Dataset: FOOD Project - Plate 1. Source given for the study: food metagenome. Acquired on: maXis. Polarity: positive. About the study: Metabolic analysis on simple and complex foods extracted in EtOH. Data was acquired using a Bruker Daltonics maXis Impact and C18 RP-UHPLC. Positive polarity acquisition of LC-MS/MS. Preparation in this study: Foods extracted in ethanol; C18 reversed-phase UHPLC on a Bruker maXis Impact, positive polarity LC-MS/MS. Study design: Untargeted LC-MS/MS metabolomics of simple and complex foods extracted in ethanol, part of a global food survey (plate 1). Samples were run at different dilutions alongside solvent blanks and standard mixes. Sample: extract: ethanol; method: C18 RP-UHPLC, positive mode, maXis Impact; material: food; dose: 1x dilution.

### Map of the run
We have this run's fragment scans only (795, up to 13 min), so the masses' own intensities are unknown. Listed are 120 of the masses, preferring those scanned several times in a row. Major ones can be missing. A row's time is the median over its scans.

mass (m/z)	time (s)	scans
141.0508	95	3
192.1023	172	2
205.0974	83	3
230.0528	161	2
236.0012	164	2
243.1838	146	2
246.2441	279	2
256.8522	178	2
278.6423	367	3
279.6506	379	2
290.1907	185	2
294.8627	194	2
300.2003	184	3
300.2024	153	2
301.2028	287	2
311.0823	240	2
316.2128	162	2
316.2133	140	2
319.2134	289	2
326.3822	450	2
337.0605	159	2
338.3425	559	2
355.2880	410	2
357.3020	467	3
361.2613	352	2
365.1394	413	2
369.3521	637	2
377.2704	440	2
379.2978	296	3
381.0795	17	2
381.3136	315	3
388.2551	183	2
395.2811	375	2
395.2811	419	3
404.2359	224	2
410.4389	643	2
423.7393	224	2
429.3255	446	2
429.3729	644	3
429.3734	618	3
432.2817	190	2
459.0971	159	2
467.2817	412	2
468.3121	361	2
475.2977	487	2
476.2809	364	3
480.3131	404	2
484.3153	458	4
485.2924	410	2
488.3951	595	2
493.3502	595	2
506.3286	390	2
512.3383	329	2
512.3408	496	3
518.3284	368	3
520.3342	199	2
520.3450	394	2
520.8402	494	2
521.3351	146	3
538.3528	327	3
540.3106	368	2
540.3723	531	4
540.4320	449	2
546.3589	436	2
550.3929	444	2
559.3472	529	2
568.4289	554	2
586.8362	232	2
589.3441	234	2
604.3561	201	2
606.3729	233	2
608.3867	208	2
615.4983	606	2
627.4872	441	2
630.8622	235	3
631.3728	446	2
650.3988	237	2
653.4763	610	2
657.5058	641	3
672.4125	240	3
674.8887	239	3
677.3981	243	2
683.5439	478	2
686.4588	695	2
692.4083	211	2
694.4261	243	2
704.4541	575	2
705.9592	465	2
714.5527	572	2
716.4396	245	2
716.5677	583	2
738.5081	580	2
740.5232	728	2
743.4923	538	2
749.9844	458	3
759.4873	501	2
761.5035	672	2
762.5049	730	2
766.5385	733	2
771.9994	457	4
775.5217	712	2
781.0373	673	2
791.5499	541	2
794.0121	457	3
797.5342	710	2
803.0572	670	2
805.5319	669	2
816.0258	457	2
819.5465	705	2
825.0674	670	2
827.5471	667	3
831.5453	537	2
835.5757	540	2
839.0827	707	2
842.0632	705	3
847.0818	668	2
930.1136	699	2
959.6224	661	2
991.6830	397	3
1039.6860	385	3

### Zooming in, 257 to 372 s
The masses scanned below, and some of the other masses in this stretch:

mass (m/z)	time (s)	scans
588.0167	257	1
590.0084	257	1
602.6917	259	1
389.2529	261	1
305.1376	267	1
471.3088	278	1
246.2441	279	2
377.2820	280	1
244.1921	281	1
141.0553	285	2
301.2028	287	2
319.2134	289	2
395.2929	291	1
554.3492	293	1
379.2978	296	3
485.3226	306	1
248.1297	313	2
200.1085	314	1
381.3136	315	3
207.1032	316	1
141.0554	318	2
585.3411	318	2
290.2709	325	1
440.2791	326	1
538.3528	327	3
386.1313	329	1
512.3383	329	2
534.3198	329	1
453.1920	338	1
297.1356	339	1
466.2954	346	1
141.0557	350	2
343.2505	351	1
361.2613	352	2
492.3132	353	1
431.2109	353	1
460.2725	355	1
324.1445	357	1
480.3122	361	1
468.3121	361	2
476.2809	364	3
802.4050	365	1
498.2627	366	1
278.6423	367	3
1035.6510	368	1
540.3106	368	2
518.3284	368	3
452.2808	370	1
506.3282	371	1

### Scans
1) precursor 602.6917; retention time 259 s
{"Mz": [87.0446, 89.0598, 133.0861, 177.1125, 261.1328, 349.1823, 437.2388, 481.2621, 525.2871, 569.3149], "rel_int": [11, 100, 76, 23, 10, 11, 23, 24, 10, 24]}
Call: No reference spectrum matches. No formula scored well. By mass alone: 89.0598 C4H9O2+, 87.0446 C4H7O2+. Often a marker: 89.0598 (polyethylene glycol unit); isomers are possible.

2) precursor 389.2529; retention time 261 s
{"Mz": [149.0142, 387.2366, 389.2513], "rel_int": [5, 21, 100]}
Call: Ion formula probably C20H37O7+. Another ion of the same compound would help confirm this.

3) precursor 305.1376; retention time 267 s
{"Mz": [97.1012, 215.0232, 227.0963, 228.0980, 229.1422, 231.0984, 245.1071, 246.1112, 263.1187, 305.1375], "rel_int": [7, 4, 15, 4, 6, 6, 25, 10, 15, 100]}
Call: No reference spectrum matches. No formula scored well. By mass alone: 97.1012 C7H13+.

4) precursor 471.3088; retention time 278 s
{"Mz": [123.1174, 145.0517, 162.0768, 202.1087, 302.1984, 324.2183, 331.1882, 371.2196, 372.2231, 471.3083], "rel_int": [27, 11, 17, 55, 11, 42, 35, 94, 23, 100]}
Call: Ion formula probably C24H43N2O7+. Estimated probability 0.78.
Annotated peaks: 123.1174 = C9H15+; 145.0517 = C6H9O4+; 162.0768 = C6H12NO4+; 202.1087 = C9H16NO4+; 302.1984 = C15H28NO5+ loss of C9H15NO2; 324.2183 = C18H30NO4+ loss of C6H13NO3; 331.1882 = C15H27N2O6+ loss of C9H16O; 471.3083 = C24H43N2O7+ (precursor)

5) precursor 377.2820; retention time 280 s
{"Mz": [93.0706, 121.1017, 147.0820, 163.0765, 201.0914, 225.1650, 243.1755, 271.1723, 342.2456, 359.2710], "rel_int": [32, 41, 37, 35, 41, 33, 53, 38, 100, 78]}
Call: C22H37N2O3+; most likely C22H36N2O3 as [M+H]+. No structure assigned. Estimated probability 0.71.
Annotated peaks: 93.0706 = C7H9+; 121.1017 = C9H13+; 147.0820 = C10H11O+; 163.0765 = C10H11O2+; 201.0914 = C13H13O2+; 243.1755 = C17H23O+ loss of C5H14N2O2; 342.2456 = C22H32NO2+ loss of H2O + NH3; 359.2710 = C22H35N2O2+ loss of H2O

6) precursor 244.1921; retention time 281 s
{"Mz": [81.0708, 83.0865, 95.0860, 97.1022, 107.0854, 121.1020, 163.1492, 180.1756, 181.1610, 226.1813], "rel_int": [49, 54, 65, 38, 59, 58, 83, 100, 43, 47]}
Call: Composition C13H26NO3+; not identified further. Estimated probability 1.00. Likely class: Fatty Acyls.
Annotated peaks: 81.0708 = C6H9+ loss of C7H17NO3; 83.0865 = C6H11+ loss of C7H15NO3; 95.0860 = C7H11+ loss of C6H15NO3; 97.1022 = C7H13+ loss of C6H13NO3; 107.0854 = C8H11+; 121.1020 = C9H13+; 163.1492 = C12H19+; 180.1756 = C12H22N+ loss of CH2O2 + H2O; 181.1610 = C12H21O+ loss of CH5NO2; 226.1813 = C13H24NO2+ loss of H2O

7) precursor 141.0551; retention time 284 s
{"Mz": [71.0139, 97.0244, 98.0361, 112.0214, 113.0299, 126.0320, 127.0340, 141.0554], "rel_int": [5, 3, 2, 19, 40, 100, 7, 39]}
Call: [M+H]+ of C7H8O3; a weak lead is Ethyl maltol, CCc1occc(=O)c1O or something close to it. Estimated probability 0.62.
Annotated peaks: 71.0139 = C3H3O2+ loss of C4H6O; 141.0554 = C7H9O3+ (precursor)
Chance of each structure for C7H8O3 [M+H]+: Ethyl maltol, CCc1occc(=O)c1O, p=0.34; 3-Methoxy-2-methyl-4H-pyran-4-one, COc1c(C)occc1=O, p=0.08; other, p=0.58

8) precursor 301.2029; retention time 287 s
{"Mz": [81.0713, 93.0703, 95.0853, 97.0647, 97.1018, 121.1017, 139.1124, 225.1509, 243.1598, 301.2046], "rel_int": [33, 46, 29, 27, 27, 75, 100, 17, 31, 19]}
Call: Ion formula probably C16H29O5+. This scan alone may not settle the call. Estimated probability 0.83.
Annotated peaks: 81.0713 = C6H9+; 93.0703 = C7H9+; 95.0853 = C7H11+; 97.0647 = C6H9O+; 97.1018 = C7H13+; 121.1017 = C9H13+ loss of C7H16O5; 139.1124 = C9H15O+ loss of C7H14O4; 225.1509 = C13H21O3+ loss of C3H8O2; 243.1598 = C13H23O4+ loss of C3H6O; 301.2046 = C16H29O5+ (precursor)
Chance of each structure for C16H28O5 [M+H]+: 1-O-(oxiran-2-ylmethyl) 10-O-propan-2-yl decanedioate, CC(C)OC(=O)CCCCCCCCC(=O)OCC1CO1, p=0.15; CCCOC(=O)CCCCCCCCC(=O)OCC1CO1 (in silico), p=0.03; other, p=0.82

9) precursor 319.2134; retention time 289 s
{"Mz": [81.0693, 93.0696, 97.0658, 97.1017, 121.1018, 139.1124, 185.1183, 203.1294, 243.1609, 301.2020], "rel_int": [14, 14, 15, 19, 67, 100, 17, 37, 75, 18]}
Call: C16H31O6+; most likely C16H30O6 as [M+H]+. No structure assigned. Estimated probability 0.95. Likely class: Fatty Acyls.
Annotated peaks: 81.0693 = C6H9+; 93.0696 = C7H9+; 97.0658 = C6H9O+; 97.1017 = C7H13+; 121.1018 = C9H13+; 139.1124 = C9H15O+ loss of C7H16O5; 185.1183 = C10H17O3+ loss of C6H14O3; 203.1294 = C10H19O4+ loss of C6H12O2; 243.1609 = C13H23O4+ loss of C3H8O2; 301.2020 = C16H29O5+ loss of H2O
Chance of each structure for C16H30O6 [M+H]+: bis(3-hydroxypropyl) decanedioate, O=C(CCCCCCCCC(=O)OCCCO)OCCCO, p=0.45; bis(2-hydroxypropyl) decanedioate, CC(O)COC(=O)CCCCCCCCC(=O)OCC(C)O, p=0.09; other, p=0.46

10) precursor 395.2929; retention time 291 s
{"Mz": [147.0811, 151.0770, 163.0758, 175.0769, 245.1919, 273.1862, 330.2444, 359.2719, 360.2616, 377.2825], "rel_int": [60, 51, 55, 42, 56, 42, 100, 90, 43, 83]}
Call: C22H39N2O4+; most likely C22H38N2O4 as [M+H]+. No structure assigned. This scan alone may not settle the call. Estimated probability 0.72.
Annotated peaks: 147.0811 = C10H11O+; 151.0770 = C9H11O2+; 163.0758 = C10H11O2+; 175.0769 = C11H11O2+; 245.1919 = C17H25O+ loss of C5H14N2O3; 330.2444 = C21H32NO2+; 359.2719 = C22H35N2O2+ loss of 2 H2O; 377.2825 = C22H37N2O3+ loss of H2O

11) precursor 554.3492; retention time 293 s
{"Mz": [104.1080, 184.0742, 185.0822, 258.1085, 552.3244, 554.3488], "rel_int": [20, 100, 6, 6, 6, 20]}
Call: C26H53NO9P+; most likely C26H52NO9P as [M+H]+. No structure assigned. Estimated probability 0.96. Likely class: Glycerophospholipids.
Annotated peaks: 104.1080 = C5H14NO+; 184.0742 = C5H15NO4P+; 185.0822 = C9H13O4+; 554.3488 = C26H53NO9P+ (precursor)
Chance of each structure for C26H52NO9P [M+H]+: CC(=O)OC(COCCCCCCCCCCCCCCCC(=O)O)COP(=O)([O-])OCC[N+](C)(C)C, p=0.09; other, p=0.91

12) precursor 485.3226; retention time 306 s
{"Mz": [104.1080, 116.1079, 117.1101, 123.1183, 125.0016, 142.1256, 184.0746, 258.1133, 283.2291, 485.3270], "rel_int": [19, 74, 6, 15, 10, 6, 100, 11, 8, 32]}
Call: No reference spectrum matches. Formula candidates: C25H45N2O7+, score 0.23. By mass alone: 123.1183 C9H15+, 104.1080 C5H14NO+. Often a marker: 104.1080 (choline); isomers are possible.

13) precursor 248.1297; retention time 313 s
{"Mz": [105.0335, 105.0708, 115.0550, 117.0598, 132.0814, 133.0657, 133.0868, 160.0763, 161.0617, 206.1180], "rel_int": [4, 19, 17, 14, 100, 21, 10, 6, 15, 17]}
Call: C14H18NO3+; most likely C14H17NO3 as [M+H]+. No structure assigned. Estimated probability 0.93.
Annotated peaks: 105.0708 = C8H9+ loss of C6H9NO3; 115.0550 = C9H7+ loss of C5H11NO3; 132.0814 = C9H10N+ loss of C5H8O3; 133.0657 = C9H9O+ loss of C5H9NO2; 160.0763 = C10H10NO+ loss of C4H8O2; 161.0617 = C10H9O2+ loss of C4H9NO; 206.1180 = C12H16NO2+ loss of C2H2O

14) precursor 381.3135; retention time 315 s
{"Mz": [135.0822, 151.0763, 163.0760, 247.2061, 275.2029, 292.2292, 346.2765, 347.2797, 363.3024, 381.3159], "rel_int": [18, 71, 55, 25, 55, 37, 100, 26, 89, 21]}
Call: Ion formula probably C22H41N2O3+. Estimated probability 0.55.
Annotated peaks: 135.0822 = C9H11O+; 151.0763 = C9H11O2+; 163.0760 = C10H11O2+; 247.2061 = C17H27O+ loss of C5H14N2O2; 292.2292 = C18H30NO2+ loss of C4H11NO; 346.2765 = C22H36NO2+ loss of H2O + NH3; 363.3024 = C22H39N2O2+ loss of H2O; 381.3159 = C22H41N2O3+ (precursor)

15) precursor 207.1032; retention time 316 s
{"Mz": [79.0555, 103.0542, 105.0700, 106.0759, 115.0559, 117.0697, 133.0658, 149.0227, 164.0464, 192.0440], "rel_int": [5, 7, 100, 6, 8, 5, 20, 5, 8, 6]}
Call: Composition C12H15O3+; not identified further. Estimated probability 0.99.
Annotated peaks: 79.0555 = C6H7+ loss of C6H8O3; 103.0542 = C8H7+ loss of C4H8O3; 105.0700 = C8H9+ loss of C4H6O3; 115.0559 = C9H7+ loss of C3H8O3; 117.0697 = C9H9+ loss of C3H6O3; 133.0658 = C9H9O+ loss of C3H6O2; 149.0227 = C8H5O3+ loss of C4H10

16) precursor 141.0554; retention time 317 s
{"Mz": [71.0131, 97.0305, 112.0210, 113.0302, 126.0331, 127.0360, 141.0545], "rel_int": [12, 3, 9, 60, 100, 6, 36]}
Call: [M+H]+ of C7H8O3; a weak lead is Ethyl maltol, CCc1occc(=O)c1O or something close to it. Estimated probability 0.62.
Annotated peaks: 71.0131 = C3H3O2+ loss of C4H6O; 141.0545 = C7H9O3+ (precursor)
Chance of each structure for C7H8O3 [M+H]+: Ethyl maltol, CCc1occc(=O)c1O, p=0.34; 3-Methoxy-2-methyl-4H-pyran-4-one, COc1c(C)occc1=O, p=0.08; other, p=0.58

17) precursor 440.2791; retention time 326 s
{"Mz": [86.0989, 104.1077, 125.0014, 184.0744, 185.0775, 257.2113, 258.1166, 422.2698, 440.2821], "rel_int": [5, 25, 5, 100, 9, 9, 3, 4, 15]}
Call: LPC 12:0, C20H42NO7P, [M+H]+; lysophosphatidylcholine by its class-specific fragments.
Annotated peaks: 104.1077 = C5H14NO+; 125.0014 = C2H6O4P+; 184.0744 = C5H15NO4P+; 257.2113 = C15H29O3+ loss of C5H14NO4P; 422.2698 = C20H41NO6P+ loss of H2O; 440.2821 = C20H43NO7P+ (precursor)

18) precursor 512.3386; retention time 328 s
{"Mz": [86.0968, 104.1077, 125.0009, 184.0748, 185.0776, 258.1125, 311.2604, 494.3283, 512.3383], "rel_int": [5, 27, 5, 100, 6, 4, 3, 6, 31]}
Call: Tentatively the lipid LPC 16:0;O (C24H50NO8P, [M+H]+). Estimated probability 0.99.
Annotated peaks: 86.0968 = C5H12N+; 104.1077 = C5H14NO+; 125.0009 = C2H6O4P+; 494.3283 = C24H49NO7P+ loss of H2O; 512.3383 = C24H51NO8P+ (precursor)

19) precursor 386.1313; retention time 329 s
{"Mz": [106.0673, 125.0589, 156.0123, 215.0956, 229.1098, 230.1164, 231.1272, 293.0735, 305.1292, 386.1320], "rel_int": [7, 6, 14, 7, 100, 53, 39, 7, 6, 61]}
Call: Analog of Sulfapyrazole (Cc1cc(NS(=O)(=O)c2ccc(N)cc2)n(-c2ccccc2)n1); mass difference +57.0215, +C2H3NO. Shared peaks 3, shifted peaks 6. Likely C18H19N5O3S, observed as [M+H]+. The formula is firmer than the structure.
Annotated peaks: 156.0123 = C6H6NO2S+; 229.1098 = C12H13N4O+ loss of C6H7NO2S; 386.1320 = C18H20N5O3S+ (precursor)

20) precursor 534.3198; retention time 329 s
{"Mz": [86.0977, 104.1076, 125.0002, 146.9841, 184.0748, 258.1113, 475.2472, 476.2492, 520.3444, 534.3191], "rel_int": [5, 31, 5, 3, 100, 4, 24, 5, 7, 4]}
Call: Appears at about the same time as scan 18, and the two masses fit one molecule, C24H50NO8P, as [M+H]+ there and [M+Na]+ here. That would make the ion C24H50NNaO8P+.
Annotated peaks: 86.0977 = C5H12N+; 104.1076 = C5H14NO+; 475.2472 = C21H41NaO8P+ loss of C3H9N; 534.3191 = C24H50NNaO8P+ (precursor)

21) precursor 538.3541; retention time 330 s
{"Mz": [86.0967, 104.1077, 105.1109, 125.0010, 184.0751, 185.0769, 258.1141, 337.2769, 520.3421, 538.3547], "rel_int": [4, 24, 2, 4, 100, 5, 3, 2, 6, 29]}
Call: Likely the lipid LPC 18:1;O (C26H52NO8P, [M+H]+). Estimated probability 0.90.
Annotated peaks: 86.0967 = C5H12N+; 104.1077 = C5H14NO+; 125.0010 = C2H6O4P+; 520.3421 = C26H51NO7P+ loss of H2O; 538.3547 = C26H53NO8P+ (precursor)

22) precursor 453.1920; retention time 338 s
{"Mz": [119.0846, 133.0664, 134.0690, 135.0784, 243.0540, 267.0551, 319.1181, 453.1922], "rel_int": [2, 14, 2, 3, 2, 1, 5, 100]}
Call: Ion formula probably C24H30NaO7+. Estimated probability 0.63.
Annotated peaks: 133.0664 = C9H9O+; 135.0784 = C7H12NaO+; 453.1922 = C24H30NaO7+ (precursor)

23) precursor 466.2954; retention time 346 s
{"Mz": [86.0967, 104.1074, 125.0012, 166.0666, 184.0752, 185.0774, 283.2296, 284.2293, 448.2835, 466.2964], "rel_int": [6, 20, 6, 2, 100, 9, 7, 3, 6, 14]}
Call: Fragments are those of a lysophosphatidylcholine. Mass fits LPC 14:1, C22H44NO7P, as [M+H]+.
Annotated peaks: 86.0967 = C5H12N+; 104.1074 = C5H14NO+; 125.0012 = C2H6O4P+; 283.2296 = C17H31O3+ loss of C5H14NO4P; 448.2835 = C22H43NO6P+ loss of H2O; 466.2964 = C22H45NO7P+ (precursor)

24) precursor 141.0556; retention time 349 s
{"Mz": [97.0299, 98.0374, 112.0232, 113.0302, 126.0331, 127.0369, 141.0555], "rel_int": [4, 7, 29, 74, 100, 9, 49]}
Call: [M+H]+ of C7H8O3; a weak lead is Ethyl maltol, CCc1occc(=O)c1O or something close to it.

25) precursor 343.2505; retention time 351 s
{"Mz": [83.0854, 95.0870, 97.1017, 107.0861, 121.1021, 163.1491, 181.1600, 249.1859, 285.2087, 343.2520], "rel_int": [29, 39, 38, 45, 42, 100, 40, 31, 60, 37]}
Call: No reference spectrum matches. Formula candidates: C19H35O5+, score 0.71. The first would be C19H34O5 as [M+H]+. If C19H35O5+: fragments: 285.2087 C16H29O4+, 249.1859 C16H25O2+, 181.1600 C12H21O+, 163.1491 C12H19+, 121.1021 C9H13+, 107.0861 C8H11+, 97.1017 C7H13+, 95.0870 C7H11+, 83.0854 C6H11+.

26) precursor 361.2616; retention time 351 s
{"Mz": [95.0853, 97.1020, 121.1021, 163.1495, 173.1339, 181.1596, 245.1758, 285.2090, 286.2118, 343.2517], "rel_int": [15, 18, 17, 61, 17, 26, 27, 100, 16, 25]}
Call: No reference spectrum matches. Formula candidates: C19H37O6+, score 0.74; C20H33N4O2+, score 0.25. The first would be C19H36O6 as [M+H]+. If C19H37O6+: peaks explained: 343.2517 C19H35O5+, 285.2090 C16H29O4+, 245.1758 C13H25O4+, 181.1596 C12H21O+, 173.1339 C13H17+, 163.1495 C12H19+, 121.1021 C9H13+, 97.1020 C7H13+, 95.0853 C7H11+. Losses from the precursor: H2O to 343.2517.

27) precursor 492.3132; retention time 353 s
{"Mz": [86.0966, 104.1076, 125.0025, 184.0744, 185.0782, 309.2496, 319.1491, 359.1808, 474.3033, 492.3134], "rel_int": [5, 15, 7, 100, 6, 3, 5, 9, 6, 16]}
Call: C24H47NO7P+; most likely C24H46NO7P as [M+H]+. No structure assigned. This scan alone may not settle the call. Estimated probability 0.76.
Annotated peaks: 86.0966 = C5H12N+; 104.1076 = C5H14NO+; 184.0744 = C5H15NO4P+; 474.3033 = C24H45NO6P+ loss of H2O; 492.3134 = C24H47NO7P+ (precursor)

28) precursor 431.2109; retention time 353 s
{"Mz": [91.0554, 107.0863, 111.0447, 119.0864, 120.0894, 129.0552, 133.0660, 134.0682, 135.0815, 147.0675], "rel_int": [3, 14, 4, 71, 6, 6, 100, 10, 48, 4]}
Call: Ion formula probably C24H31O7+. Estimated probability 0.66.
Annotated peaks: 107.0863 = C8H11+; 119.0864 = C9H11+; 129.0552 = C6H9O3+; 133.0660 = C9H9O+; 135.0815 = C9H11O+; 147.0675 = C6H11O4+

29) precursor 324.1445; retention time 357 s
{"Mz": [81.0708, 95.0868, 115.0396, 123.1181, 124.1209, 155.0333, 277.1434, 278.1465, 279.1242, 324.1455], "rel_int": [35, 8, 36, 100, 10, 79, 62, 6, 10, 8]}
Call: C14H23NNaO6+; most likely C14H23NO6 as [M+Na]+. No structure assigned. Estimated probability 0.92.
Annotated peaks: 81.0708 = C6H9+; 95.0868 = C7H11+; 115.0396 = C5H7O3+; 123.1181 = C9H15+; 279.1242 = C13H20NaO5+ loss of CH3NO; 324.1455 = C14H23NNaO6+ (precursor)

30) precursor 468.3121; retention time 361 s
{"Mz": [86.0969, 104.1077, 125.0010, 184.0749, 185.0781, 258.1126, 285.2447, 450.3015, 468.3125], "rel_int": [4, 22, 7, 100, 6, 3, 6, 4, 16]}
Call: LPC 14:0, C22H46NO7P, [M+H]+; lysophosphatidylcholine by its class-specific fragments. The spectrum gives chain length, not branching or attachment site.
Annotated peaks: 86.0969 = C5H12N+; 104.1077 = C5H14NO+; 125.0010 = C2H6O4P+; 285.2447 = C17H33O3+ loss of C5H14NO4P; 468.3125 = C22H47NO7P+ (precursor)

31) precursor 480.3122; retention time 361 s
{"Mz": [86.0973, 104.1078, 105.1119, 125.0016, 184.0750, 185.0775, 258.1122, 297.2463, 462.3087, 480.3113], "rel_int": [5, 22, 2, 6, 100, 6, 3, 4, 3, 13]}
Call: Level 3: LPC 15:1 | C23H46NO7P | [M+H]+.
Annotated peaks: 86.0973 = C5H12N+; 104.1078 = C5H14NO+; 125.0016 = C2H6O4P+; 480.3113 = C23H47NO7P+ (precursor)

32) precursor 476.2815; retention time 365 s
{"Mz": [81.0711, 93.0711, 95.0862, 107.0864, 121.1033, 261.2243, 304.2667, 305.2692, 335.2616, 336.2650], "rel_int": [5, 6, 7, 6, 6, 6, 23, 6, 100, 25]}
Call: Level 3: LPE 18:3 | C23H42NO7P | [M+H]+.
Annotated peaks: 81.0711 = C6H9+; 93.0711 = C7H9+; 95.0862 = C7H11+; 107.0864 = C8H11+; 121.1033 = C9H13+; 261.2243 = C18H29O+; 304.2667 = C20H34NO+ loss of C3H9O6P; 335.2616 = C21H35O3+ loss of C2H8NO4P

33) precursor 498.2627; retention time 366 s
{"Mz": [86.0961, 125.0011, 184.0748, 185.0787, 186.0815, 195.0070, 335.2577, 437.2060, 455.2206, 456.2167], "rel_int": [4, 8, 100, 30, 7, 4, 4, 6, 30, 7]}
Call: Appears at about the same time as scan 32, and the two masses fit one molecule, C23H42NO7P, as [M+H]+ there and [M+Na]+ here. The ion is then C23H42NNaO7P+.
Annotated peaks: 86.0961 = C5H12N+; 437.2060 = C21H35NaO6P+ loss of C2H7NO; 455.2206 = C21H37NaO7P+ loss of C2H5N; 456.2167 = C20H36NNaO7P+ loss of C3H6

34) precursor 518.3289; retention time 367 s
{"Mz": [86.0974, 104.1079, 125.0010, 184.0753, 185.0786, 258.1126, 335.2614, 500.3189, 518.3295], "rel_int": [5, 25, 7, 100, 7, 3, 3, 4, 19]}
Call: lysophosphatidylcholine; LPC 18:3; C26H48NO7P; [M+H]+.
Annotated peaks: 86.0974 = C5H12N+; 104.1079 = C5H14NO+; 125.0010 = C2H6O4P+; 500.3189 = C26H47NO6P+ loss of H2O; 518.3295 = C26H49NO7P+ (precursor)

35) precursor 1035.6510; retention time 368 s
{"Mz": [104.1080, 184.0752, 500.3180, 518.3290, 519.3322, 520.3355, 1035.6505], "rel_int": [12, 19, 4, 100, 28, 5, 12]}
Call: Comes out with scan 34, and together they fit one molecule, C26H48NO7P, as [M+H]+ there and [2M+H]+ here. That would make the ion C52H97N2O14P2+.
Annotated peaks: 104.1080 = C5H14NO+; 1035.6505 = C52H97N2O14P2+ (precursor)

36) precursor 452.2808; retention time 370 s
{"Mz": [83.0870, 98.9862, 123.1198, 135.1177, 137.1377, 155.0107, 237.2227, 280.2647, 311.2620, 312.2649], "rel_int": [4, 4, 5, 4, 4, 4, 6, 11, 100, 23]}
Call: LPE 16:1, C21H42NO7P, [M+H]+; lysophosphatidylethanolamine by its class-specific fragments.
Annotated peaks: 83.0870 = C6H11+; 98.9862 = H4O4P+; 135.1177 = C10H15+; 155.0107 = C3H8O5P+; 237.2227 = C16H29O+; 280.2647 = C18H34NO+ loss of C3H9O6P; 311.2620 = C19H35O3+ loss of C2H8NO4P

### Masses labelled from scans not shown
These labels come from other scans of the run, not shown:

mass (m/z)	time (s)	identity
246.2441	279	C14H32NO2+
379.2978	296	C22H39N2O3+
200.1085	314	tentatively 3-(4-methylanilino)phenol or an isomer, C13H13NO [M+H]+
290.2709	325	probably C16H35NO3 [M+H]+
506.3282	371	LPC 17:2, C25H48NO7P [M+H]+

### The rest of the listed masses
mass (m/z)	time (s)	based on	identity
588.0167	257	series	probably a PEG-type polymer or detergent, one of a series with steps of C2H4O
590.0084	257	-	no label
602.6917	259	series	probably a PEG-type polymer or detergent, one of a series with steps of C2H4O
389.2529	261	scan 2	tentatively C20H37O7+
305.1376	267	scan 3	no label
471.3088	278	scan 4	tentatively C24H43N2O7+
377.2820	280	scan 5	probably C22H36N2O3 [M+H]+
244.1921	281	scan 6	C13H26NO3+
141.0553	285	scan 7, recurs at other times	tentatively Ethyl maltol or an isomer, C7H8O3 [M+H]+ (perhaps background, or a peak's tail)
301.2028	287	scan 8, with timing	probably [M+H-H2O]+ of the molecule that gives 319.2134 (C16H30O6)
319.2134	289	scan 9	probably C16H30O6 [M+H]+
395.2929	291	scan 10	probably C22H38N2O4 [M+H]+
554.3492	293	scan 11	probably C26H52NO9P [M+H]+
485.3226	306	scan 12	no label
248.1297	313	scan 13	probably C14H17NO3 [M+H]+
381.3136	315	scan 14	tentatively C22H41N2O3+
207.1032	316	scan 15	C12H15O3+
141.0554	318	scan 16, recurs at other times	tentatively Ethyl maltol or an isomer, C7H8O3 [M+H]+ (perhaps background, or a peak's tail)
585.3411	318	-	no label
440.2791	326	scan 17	LPC 12:0, C20H42NO7P [M+H]+
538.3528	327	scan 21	likely LPC 18:1;O, C26H52NO8P [M+H]+
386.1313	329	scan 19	probably C18H19N5O3S [M+H]+
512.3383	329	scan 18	tentatively LPC 16:0;O, C24H50NO8P [M+H]+
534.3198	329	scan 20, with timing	probably [M+Na]+ of the molecule that gives 512.3383 (tentatively LPC 16:0;O)
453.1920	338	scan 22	tentatively C24H30NaO7+
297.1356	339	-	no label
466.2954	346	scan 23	LPC 14:1, C22H44NO7P [M+H]+
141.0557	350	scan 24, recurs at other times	tentatively Ethyl maltol or an isomer, C7H8O3 [M+H]+ (perhaps background, or a peak's tail)
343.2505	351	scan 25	no label
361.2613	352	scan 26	no label
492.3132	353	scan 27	probably C24H46NO7P [M+H]+
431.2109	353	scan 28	tentatively C24H31O7+
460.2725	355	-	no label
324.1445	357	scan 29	probably C14H23NO6 [M+Na]+
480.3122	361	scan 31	LPC 15:1, C23H46NO7P [M+H]+
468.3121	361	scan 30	LPC 14:0, C22H46NO7P [M+H]+
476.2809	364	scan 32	LPE 18:3, C23H42NO7P [M+H]+
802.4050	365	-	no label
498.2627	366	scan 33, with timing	probably [M+Na]+ of the molecule that gives 476.2809 (LPE 18:3)
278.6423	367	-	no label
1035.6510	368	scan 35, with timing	probably [2M+H]+ of the molecule that gives 518.3284 (LPC 18:3)
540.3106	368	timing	probably [M+Na]+ of the molecule that gives 518.3284 (LPC 18:3)
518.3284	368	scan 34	LPC 18:3, C26H48NO7P [M+H]+
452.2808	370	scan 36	LPE 16:1, C21H42NO7P [M+H]+

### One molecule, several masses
- At 289 s, 2 masses probably come from one molecule, C16H30O6: 319.2134 [M+H]+ and 301.2028 [M+H-H2O]+.
- At 329 s, 2 masses probably come from one molecule, tentatively LPC 16:0;O (C24H50NO8P): 512.3383 [M+H]+ and 534.3198 [M+Na]+.
- At 364 s, 2 masses probably come from one molecule, LPE 18:3 (C23H42NO7P): 476.2809 [M+H]+ and 498.2627 [M+Na]+.
- At 368 s, 3 masses probably come from one molecule, LPC 18:3 (C26H48NO7P): 518.3284 [M+H]+, 540.3106 [M+Na]+ and 1035.6510 [2M+H]+.